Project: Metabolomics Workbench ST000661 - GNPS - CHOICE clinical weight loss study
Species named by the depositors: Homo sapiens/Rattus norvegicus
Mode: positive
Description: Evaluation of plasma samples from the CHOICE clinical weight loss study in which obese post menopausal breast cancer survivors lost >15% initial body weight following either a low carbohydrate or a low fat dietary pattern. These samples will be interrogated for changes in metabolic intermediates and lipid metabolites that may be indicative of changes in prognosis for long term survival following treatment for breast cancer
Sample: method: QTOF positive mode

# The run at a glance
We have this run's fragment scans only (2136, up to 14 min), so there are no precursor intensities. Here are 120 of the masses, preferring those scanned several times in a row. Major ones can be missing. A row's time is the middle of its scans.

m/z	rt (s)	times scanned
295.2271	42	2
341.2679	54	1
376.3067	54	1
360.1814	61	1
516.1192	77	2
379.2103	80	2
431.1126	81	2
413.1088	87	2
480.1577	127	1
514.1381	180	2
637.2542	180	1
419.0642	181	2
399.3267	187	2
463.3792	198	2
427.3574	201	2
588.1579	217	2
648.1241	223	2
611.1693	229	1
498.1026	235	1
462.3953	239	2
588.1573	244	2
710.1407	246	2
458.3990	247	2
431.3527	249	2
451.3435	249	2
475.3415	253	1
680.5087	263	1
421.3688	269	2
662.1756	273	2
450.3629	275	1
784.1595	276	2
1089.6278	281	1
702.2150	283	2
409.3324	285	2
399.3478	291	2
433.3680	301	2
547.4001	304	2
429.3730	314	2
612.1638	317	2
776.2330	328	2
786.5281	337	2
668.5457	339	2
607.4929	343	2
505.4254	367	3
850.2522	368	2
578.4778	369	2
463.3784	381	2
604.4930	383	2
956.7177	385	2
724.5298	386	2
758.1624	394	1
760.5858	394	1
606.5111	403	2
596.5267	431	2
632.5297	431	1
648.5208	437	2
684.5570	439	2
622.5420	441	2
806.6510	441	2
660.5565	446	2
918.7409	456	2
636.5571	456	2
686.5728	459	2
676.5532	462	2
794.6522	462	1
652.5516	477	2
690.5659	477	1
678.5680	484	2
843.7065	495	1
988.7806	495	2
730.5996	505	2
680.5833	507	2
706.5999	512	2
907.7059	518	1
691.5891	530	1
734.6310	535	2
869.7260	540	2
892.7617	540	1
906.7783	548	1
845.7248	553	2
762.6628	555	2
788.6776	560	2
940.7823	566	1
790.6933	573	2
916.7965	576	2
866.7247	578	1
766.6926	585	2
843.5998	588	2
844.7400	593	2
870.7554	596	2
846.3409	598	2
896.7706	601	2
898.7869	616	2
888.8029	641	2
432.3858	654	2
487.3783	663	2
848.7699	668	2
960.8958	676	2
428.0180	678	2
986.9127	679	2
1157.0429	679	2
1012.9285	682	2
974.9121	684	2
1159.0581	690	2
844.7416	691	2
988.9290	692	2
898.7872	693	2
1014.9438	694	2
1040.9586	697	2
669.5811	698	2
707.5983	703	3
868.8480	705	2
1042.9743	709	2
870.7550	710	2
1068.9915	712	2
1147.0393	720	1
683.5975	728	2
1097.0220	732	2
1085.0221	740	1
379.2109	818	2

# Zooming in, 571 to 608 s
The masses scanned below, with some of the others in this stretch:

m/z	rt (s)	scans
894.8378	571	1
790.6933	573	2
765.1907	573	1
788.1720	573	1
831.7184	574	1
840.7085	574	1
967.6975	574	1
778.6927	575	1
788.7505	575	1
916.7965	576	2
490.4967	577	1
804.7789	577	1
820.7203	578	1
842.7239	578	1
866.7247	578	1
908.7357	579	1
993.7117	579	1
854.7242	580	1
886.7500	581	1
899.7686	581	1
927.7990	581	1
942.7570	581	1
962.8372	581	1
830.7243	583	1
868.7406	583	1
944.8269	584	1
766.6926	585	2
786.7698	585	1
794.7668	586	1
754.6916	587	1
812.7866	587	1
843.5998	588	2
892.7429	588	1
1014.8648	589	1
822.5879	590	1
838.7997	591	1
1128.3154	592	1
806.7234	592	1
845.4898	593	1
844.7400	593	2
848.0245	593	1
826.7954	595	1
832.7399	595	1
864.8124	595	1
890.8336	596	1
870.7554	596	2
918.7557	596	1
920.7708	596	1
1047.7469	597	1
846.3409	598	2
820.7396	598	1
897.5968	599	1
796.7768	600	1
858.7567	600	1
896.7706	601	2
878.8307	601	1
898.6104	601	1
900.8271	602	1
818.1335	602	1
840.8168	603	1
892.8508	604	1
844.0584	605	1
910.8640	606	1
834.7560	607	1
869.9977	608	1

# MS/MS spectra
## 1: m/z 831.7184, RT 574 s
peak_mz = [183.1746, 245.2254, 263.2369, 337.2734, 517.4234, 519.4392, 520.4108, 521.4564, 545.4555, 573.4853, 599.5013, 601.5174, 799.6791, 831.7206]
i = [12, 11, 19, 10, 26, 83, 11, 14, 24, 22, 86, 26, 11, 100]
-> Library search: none. Formula: undetermined.

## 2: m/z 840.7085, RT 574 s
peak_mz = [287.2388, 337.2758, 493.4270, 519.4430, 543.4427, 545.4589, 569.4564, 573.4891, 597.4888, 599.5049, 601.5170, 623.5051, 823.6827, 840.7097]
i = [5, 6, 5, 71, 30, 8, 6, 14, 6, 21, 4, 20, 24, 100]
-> triacylglycerol; TG 50:6; C53H90O6; [M+NH4]+. Only the total of carbons and double bonds is known.
Peaks: 840.7097 precursor; 823.6827 C53H91O6+ (loss of NH3); 623.5051 C41H67O4+; 601.5170 C39H69O4+; 599.5049 C39H67O4+; 597.4888 C39H65O4+; 573.4891 C37H65O4+; 569.4564 C37H61O4+; 545.4589 C35H61O4+; 543.4427 C35H59O4+; 519.4430 C33H59O4+; 493.4270 C31H57O4+; 337.2758 C21H37O3+; 287.2388 C20H31O+

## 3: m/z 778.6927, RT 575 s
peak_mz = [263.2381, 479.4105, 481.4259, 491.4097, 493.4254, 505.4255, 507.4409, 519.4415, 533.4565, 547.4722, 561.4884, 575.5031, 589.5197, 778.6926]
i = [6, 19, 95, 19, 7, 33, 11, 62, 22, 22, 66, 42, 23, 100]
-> [M+NH4]+ of TG 45:2, C48H88O6 (rule-based lipid annotation).
Peaks: 778.6926 precursor; 589.5197 C38H69O4+; 575.5031 C37H67O4+; 561.4884 C36H65O4+; 547.4722 C35H63O4+; 533.4565 C34H61O4+; 519.4415 C33H59O4+; 507.4409 C32H59O4+; 505.4255 C32H57O4+; 493.4254 C31H57O4+; 491.4097 C31H55O4+; 481.4259 C30H57O4+; 479.4105 C30H55O4+; 263.2381 C18H31O+

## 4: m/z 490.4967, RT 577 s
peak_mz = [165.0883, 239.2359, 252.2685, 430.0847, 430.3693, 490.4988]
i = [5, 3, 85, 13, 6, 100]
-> Tentative composition C33H64NO+.
Peaks: 490.4988 precursor; 252.2685 C17H34N+

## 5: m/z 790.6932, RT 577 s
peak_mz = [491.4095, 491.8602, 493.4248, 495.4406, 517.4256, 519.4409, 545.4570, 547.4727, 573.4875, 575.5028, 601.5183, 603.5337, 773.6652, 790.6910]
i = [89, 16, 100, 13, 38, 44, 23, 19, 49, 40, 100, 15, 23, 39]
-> [M+NH4]+ of TG 46:3, C49H88O6 (rule-based lipid annotation). Only the total of carbons and double bonds is known.
Peaks: 790.6910 precursor; 773.6652 C49H89O6+ (loss of NH3); 603.5337 C39H71O4+; 601.5183 C39H69O4+; 575.5028 C37H67O4+; 573.4875 C37H65O4+; 547.4727 C35H63O4+; 545.4570 C35H61O4+; 519.4409 C33H59O4+; 517.4256 C33H57O4+; 495.4406 C31H59O4+; 493.4248 C31H57O4+; 491.4095 C31H55O4+

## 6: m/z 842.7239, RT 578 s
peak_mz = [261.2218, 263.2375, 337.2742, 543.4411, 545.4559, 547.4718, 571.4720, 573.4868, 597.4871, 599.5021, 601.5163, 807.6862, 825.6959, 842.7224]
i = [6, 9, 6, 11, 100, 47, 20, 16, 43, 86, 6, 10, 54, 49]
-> Level 3: TG 50:5 | C53H92O6 | [M+NH4]+.
Peaks: 842.7224 precursor; 825.6959 C53H93O6+ (loss of NH3); 807.6862 C53H91O5+ (loss of H2O + NH3); 599.5021 C39H67O4+; 597.4871 C39H65O4+; 573.4868 C37H65O4+; 571.4720 C37H63O4+; 547.4718 C35H63O4+; 545.4559 C35H61O4+; 543.4411 C35H59O4+; 337.2742 C21H37O3+; 263.2375 C18H31O+; 261.2218 C18H29O+

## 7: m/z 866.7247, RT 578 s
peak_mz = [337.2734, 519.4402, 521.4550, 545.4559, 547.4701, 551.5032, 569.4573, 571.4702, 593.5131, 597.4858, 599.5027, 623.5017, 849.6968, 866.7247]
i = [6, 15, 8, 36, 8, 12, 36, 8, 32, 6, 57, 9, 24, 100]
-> triacylglycerol; TG 52:7; C55H92O6; [M+NH4]+.
Peaks: 866.7247 precursor; 849.6968 C55H93O6+ (loss of NH3); 623.5017 C41H67O4+; 599.5027 C39H67O4+; 597.4858 C39H65O4+; 593.5131 C37H69O5+; 571.4702 C37H63O4+; 569.4573 C37H61O4+; 551.5032 C35H67O4+; 547.4701 C35H63O4+; 545.4559 C35H61O4+; 521.4550 C33H61O4+; 519.4402 C33H59O4+; 337.2734 C21H37O3+

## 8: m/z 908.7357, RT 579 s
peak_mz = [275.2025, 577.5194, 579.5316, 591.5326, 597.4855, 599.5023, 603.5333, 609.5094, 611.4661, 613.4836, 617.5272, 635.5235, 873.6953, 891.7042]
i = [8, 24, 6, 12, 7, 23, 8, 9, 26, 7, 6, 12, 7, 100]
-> Tentative composition C57H98NO7+. Another ion of the same compound would help confirm this.
Peaks: 891.7042 C57H95O7+ (loss of NH3); 873.6953 C57H93O6+ (loss of H2O + NH3); 635.5235 C39H71O6+; 617.5272 C43H69O2+; 613.4836 C39H65O5+; 611.4661 C39H63O5+; 609.5094 C37H69O6+; 603.5333 C39H71O4+; 599.5023 C39H67O4+; 597.4855 C39H65O4+; 591.5326 C38H71O4+; 577.5194 C37H69O4+; 275.2025 C18H27O2+

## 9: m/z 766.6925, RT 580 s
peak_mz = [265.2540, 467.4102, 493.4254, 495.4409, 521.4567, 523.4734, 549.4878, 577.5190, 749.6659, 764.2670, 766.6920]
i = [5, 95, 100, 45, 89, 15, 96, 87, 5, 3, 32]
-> Lipid: TG 44:1 (C47H88O6, [M+NH4]+).
Peaks: 766.6920 precursor; 749.6659 C47H89O6+ (loss of NH3); 577.5190 C37H69O4+; 549.4878 C35H65O4+; 523.4734 C33H63O4+; 521.4567 C33H61O4+; 495.4409 C31H59O4+; 493.4254 C31H57O4+; 467.4102 C29H55O4+; 265.2540 C18H33O+

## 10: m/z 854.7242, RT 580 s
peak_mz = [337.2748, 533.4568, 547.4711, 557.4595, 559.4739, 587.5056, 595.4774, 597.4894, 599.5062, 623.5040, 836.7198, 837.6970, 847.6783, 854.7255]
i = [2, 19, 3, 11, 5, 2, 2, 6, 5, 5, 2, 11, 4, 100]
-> Level 3: TG 51:6 | C54H92O6 | [M+NH4]+.
Peaks: 854.7255 precursor; 837.6970 C54H93O6+ (loss of NH3); 623.5040 C41H67O4+; 599.5062 C39H67O4+; 597.4894 C39H65O4+; 587.5056 C38H67O4+; 559.4739 C36H63O4+; 557.4595 C36H61O4+; 547.4711 C35H63O4+; 533.4568 C34H61O4+; 337.2748 C21H37O3+

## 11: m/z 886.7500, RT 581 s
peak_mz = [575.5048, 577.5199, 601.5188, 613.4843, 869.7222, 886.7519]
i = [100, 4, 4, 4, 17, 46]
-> Tentative composition C55H100NO7+.
Peaks: 886.7519 precursor; 869.7222 C55H97O7+ (loss of NH3); 613.4843 C39H65O5+; 575.5048 C37H67O4+

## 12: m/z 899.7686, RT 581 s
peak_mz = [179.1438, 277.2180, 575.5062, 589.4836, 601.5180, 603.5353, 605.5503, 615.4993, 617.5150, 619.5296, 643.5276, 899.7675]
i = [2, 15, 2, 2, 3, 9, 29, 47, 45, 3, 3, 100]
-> Tentative composition C57H103O7+.
Peaks: 899.7675 precursor; 643.5276 C41H71O5+; 619.5296 C39H71O5+; 617.5150 C39H69O5+; 615.4993 C39H67O5+; 605.5503 C39H73O4+; 603.5353 C39H71O4+; 601.5180 C39H69O4+; 277.2180 C18H29O2+

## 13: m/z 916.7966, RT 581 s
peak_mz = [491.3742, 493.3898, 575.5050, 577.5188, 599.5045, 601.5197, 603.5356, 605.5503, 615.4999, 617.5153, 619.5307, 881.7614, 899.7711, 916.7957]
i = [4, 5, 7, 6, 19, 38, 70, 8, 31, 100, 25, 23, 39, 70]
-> C57H106NO7+; most likely C57H102O7 as [M+NH4]+. No structure assigned.
Peaks: 916.7957 precursor; 899.7711 C57H103O7+ (loss of NH3); 881.7614 C57H101O6+ (loss of H2O + NH3); 619.5307 C39H71O5+; 617.5153 C39H69O5+; 615.4999 C39H67O5+; 605.5503 C39H73O4+; 603.5356 C39H71O4+; 601.5197 C39H69O4+; 599.5045 C39H67O4+; 577.5188 C37H69O4+; 575.5050 C37H67O4+; 493.3898 C30H53O5+; 491.3742 C30H51O5+

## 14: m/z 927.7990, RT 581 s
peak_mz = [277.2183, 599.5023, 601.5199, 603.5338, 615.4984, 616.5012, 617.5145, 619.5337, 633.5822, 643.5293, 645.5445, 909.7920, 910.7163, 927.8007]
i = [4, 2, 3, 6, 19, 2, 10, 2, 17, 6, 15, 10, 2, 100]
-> Tentative composition C59H107O7+. Another ion of the same compound would help confirm this.
Peaks: 927.8007 precursor; 909.7920 C59H105O6+ (loss of H2O); 645.5445 C41H73O5+; 643.5293 C41H71O5+; 633.5822 C41H77O4+; 619.5337 C39H71O5+; 617.5145 C39H69O5+; 615.4984 C39H67O5+; 603.5338 C39H71O4+; 601.5199 C39H69O4+; 599.5023 C39H67O4+; 277.2183 C18H29O2+

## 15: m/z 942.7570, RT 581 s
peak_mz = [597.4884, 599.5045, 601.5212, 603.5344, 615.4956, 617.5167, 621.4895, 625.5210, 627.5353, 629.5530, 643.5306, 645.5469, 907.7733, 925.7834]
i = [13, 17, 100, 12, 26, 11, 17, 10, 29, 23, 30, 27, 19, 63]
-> C61H100NO6+; most likely C61H96O6 as [M+NH4]+. No structure assigned. Likely class: Glycerolipids. A better scan would help confirm this.
Peaks: 645.5469 C41H73O5+; 643.5306 C41H71O5+; 629.5530 C41H73O4+; 627.5353 C41H71O4+; 625.5210 C41H69O4+; 621.4895 C41H65O4+; 617.5167 C39H69O5+; 615.4956 C39H67O5+; 603.5344 C39H71O4+; 601.5212 C39H69O4+; 599.5045 C39H67O4+; 597.4884 C39H65O4+

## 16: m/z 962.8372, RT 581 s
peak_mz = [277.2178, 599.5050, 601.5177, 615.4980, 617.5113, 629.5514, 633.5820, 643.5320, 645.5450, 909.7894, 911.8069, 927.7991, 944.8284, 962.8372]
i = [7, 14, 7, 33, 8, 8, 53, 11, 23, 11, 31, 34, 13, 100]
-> The ion is C59H112NO8+. Likely class: Glycerolipids.
Peaks: 962.8372 precursor; 944.8284 C59H110NO7+ (loss of H2O); 927.7991 C59H107O7+ (loss of H2O + NH3); 909.7894 C59H105O6+ (loss of 2 H2O + NH3); 645.5450 C41H73O5+; 633.5820 C41H77O4+; 629.5514 C41H73O4+; 617.5113 C39H69O5+; 601.5177 C39H69O4+; 277.2178 C18H29O2+

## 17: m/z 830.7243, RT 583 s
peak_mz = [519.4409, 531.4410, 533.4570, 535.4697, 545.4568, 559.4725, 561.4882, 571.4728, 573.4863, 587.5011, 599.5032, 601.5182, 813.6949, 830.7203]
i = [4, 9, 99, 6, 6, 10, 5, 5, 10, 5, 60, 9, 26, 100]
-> triacylglycerol; TG 49:4; C52H92O6; [M+NH4]+. Only the total of carbons and double bonds is known.
Peaks: 830.7203 precursor; 813.6949 C52H93O6+ (loss of NH3); 601.5182 C39H69O4+; 599.5032 C39H67O4+; 587.5011 C38H67O4+; 573.4863 C37H65O4+; 571.4728 C37H63O4+; 561.4882 C36H65O4+; 559.4725 C36H63O4+; 545.4568 C35H61O4+; 533.4570 C34H61O4+; 531.4410 C34H59O4+; 519.4409 C33H59O4+

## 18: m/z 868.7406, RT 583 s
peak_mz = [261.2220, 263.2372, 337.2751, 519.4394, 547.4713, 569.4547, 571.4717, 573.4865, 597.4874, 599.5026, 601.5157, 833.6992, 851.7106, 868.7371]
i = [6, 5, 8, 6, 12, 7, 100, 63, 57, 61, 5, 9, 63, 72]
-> [M+NH4]+ of TG 52:6, C55H94O6 (rule-based lipid annotation).
Peaks: 868.7371 precursor; 851.7106 C55H95O6+ (loss of NH3); 833.6992 C55H93O5+ (loss of H2O + NH3); 599.5026 C39H67O4+; 597.4874 C39H65O4+; 573.4865 C37H65O4+; 571.4717 C37H63O4+; 569.4547 C37H61O4+; 547.4713 C35H63O4+; 519.4394 C33H59O4+; 337.2751 C21H37O3+; 263.2372 C18H31O+; 261.2220 C18H29O+

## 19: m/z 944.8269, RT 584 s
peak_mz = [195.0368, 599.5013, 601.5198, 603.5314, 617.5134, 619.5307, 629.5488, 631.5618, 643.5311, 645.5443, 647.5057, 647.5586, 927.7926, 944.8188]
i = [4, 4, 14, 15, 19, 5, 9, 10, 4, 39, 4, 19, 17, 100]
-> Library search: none. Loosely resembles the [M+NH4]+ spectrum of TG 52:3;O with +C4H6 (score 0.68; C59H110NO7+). Formula: undetermined.

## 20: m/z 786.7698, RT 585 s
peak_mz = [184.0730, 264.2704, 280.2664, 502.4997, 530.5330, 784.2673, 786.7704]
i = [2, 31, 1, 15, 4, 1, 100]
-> Tentative composition C52H100NO3+.
Peaks: 786.7704 precursor; 530.5330 C36H68NO+; 502.4997 C34H64NO+; 264.2704 C18H34N+
Ranked candidates for C52H101NO4 [M+H-H2O]+: CCCCCCCCCCCCCC=CC(O)C(COC(=O)CCCCCCCCCCCCCCCCC)NC(=O)CCCCCCCCCCCCCCC: 0.14; CCCCCCCCCCCCCC=CC(O)C(COC(=O)CCCCCCCCCCCCCCC)NC(=O)CCCCCCCCCCCCCCCCC: 0.07; none of these: 0.79

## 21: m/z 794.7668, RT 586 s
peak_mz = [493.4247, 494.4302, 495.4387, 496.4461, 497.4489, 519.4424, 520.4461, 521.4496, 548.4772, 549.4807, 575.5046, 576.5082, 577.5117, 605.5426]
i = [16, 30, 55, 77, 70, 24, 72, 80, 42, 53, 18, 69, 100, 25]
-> Tentative composition C50H100NO5+. Some main peaks are unassigned, so the spectrum may be mixed.

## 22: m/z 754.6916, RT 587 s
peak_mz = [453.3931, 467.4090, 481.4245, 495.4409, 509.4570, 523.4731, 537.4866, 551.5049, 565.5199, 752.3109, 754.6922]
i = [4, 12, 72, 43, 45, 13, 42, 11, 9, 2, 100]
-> Level 3: TG 43:0 | C46H88O6 | [M+NH4]+. Sum composition; the individual chains are not resolved.
Peaks: 754.6922 precursor; 565.5199 C36H69O4+; 551.5049 C35H67O4+; 537.4866 C34H65O4+; 523.4731 C33H63O4+; 509.4570 C32H61O4+; 495.4409 C31H59O4+; 481.4245 C30H57O4+; 467.4090 C29H55O4+; 453.3931 C28H53O4+

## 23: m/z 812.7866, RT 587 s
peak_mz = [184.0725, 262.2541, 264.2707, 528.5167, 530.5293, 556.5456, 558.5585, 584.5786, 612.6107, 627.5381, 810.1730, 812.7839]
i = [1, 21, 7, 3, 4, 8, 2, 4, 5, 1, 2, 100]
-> Tentative composition C54H102NO3+.
Peaks: 812.7839 precursor; 612.6107 C42H78NO+; 584.5786 C40H74NO+; 558.5585 C38H72NO+; 556.5456 C38H70NO+; 530.5293 C36H68NO+; 528.5167 C36H66NO+; 264.2707 C18H34N+; 262.2541 C18H32N+

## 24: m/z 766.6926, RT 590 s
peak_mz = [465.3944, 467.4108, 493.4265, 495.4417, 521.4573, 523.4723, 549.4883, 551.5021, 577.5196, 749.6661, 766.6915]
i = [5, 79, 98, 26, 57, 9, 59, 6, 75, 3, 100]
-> Level 3: TG 44:1 | C47H88O6 | [M+NH4]+.
Peaks: 766.6915 precursor; 577.5196 C37H69O4+; 551.5021 C35H67O4+; 549.4883 C35H65O4+; 523.4723 C33H63O4+; 521.4573 C33H61O4+; 495.4417 C31H59O4+; 493.4265 C31H57O4+; 467.4108 C29H55O4+; 465.3944 C29H53O4+

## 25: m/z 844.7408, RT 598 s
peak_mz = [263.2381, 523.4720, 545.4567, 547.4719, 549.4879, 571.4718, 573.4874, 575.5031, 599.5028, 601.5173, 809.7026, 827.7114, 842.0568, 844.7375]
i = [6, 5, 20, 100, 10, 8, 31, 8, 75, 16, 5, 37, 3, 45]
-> triacylglycerol; TG 50:4; C53H94O6; [M+NH4]+.
Peaks: 844.7375 precursor; 827.7114 C53H95O6+ (loss of NH3); 809.7026 C53H93O5+ (loss of H2O + NH3); 601.5173 C39H69O4+; 599.5028 C39H67O4+; 575.5031 C37H67O4+; 573.4874 C37H65O4+; 571.4718 C37H63O4+; 549.4879 C35H65O4+; 547.4719 C35H63O4+; 545.4567 C35H61O4+; 523.4720 C33H63O4+; 263.2381 C18H31O+

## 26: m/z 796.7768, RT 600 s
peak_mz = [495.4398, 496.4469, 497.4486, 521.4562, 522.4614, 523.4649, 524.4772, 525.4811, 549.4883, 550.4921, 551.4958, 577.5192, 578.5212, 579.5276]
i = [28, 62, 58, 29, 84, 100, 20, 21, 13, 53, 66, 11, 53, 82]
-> Tentative composition C50H102NO5+. Some main peaks are unassigned, so the spectrum may be mixed.

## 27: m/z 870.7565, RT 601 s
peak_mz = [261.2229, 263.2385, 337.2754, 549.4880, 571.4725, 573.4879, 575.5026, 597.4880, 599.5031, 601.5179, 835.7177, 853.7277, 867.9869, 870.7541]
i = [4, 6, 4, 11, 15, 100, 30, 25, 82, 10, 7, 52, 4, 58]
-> [M+NH4]+ of TG 52:5, C55H96O6 (rule-based lipid annotation).
Peaks: 870.7541 precursor; 853.7277 C55H97O6+ (loss of NH3); 835.7177 C55H95O5+ (loss of H2O + NH3); 601.5179 C39H69O4+; 599.5031 C39H67O4+; 597.4880 C39H65O4+; 575.5026 C37H67O4+; 573.4879 C37H65O4+; 571.4725 C37H63O4+; 549.4880 C35H65O4+; 337.2754 C21H37O3+; 263.2385 C18H31O+

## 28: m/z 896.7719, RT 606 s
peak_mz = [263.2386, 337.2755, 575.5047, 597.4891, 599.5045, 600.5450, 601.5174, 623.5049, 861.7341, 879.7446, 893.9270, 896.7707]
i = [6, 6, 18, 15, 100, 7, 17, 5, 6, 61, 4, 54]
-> Lipid: TG 54:6 (C57H98O6, [M+NH4]+).
Peaks: 896.7707 precursor; 879.7446 C57H99O6+ (loss of NH3); 861.7341 C57H97O5+ (loss of H2O + NH3); 623.5049 C41H67O4+; 601.5174 C39H69O4+; 599.5045 C39H67O4+; 597.4891 C39H65O4+; 575.5047 C37H67O4+; 337.2755 C21H37O3+; 263.2386 C18H31O+

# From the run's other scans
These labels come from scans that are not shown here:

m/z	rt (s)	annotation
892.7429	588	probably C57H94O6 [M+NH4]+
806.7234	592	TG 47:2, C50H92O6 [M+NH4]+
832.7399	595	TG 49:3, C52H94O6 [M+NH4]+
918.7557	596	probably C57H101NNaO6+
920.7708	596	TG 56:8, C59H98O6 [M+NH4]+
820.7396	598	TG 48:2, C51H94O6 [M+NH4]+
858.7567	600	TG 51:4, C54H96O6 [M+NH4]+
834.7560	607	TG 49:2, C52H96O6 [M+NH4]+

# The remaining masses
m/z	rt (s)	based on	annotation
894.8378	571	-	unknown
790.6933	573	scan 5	TG 46:3, C49H88O6 [M+NH4]+
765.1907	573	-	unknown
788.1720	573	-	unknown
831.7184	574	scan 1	unknown
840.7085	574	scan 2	TG 50:6, C53H90O6 [M+NH4]+
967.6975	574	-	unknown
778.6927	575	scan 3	TG 45:2, C48H88O6 [M+NH4]+
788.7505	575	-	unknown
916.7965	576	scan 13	probably C57H102O7 [M+NH4]+
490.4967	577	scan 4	tentatively C33H64NO+
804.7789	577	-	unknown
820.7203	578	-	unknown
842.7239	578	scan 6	TG 50:5, C53H92O6 [M+NH4]+
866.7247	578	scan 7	TG 52:7, C55H92O6 [M+NH4]+
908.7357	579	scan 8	tentatively C57H98NO7+
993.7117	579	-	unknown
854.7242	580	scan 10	TG 51:6, C54H92O6 [M+NH4]+
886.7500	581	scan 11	tentatively C55H100NO7+
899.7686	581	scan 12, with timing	probably [M+H]+ of the molecule that gives 916.7965 (C57H102O7)
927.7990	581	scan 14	tentatively C59H107O7+
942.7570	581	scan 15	probably C61H96O6 [M+NH4]+
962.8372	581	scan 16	C59H112NO8+
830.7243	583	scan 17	TG 49:4, C52H92O6 [M+NH4]+
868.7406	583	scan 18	TG 52:6, C55H94O6 [M+NH4]+
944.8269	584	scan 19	unknown
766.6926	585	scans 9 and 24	TG 44:1, C47H88O6 [M+NH4]+
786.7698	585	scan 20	tentatively C52H100NO3+
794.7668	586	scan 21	tentatively C50H100NO5+ (the spectrum may be mixed)
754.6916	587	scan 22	TG 43:0, C46H88O6 [M+NH4]+
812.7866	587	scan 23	tentatively C54H102NO3+
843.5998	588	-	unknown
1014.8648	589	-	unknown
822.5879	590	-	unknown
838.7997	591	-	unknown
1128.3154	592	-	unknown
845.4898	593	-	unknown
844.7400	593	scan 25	TG 50:4, C53H94O6 [M+NH4]+
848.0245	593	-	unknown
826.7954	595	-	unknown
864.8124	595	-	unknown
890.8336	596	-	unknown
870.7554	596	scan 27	TG 52:5, C55H96O6 [M+NH4]+
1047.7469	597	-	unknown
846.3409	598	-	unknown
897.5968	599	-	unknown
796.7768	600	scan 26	tentatively C50H102NO5+ (the spectrum may be mixed)
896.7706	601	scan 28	TG 54:6, C57H98O6 [M+NH4]+
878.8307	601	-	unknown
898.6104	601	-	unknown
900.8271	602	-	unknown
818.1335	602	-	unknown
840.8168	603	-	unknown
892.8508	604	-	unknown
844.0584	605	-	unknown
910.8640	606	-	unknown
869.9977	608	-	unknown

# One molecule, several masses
- At 576 s, 2 masses probably come from one molecule, C57H102O7: 916.7965 [M+NH4]+ and 899.7686 [M+H]+.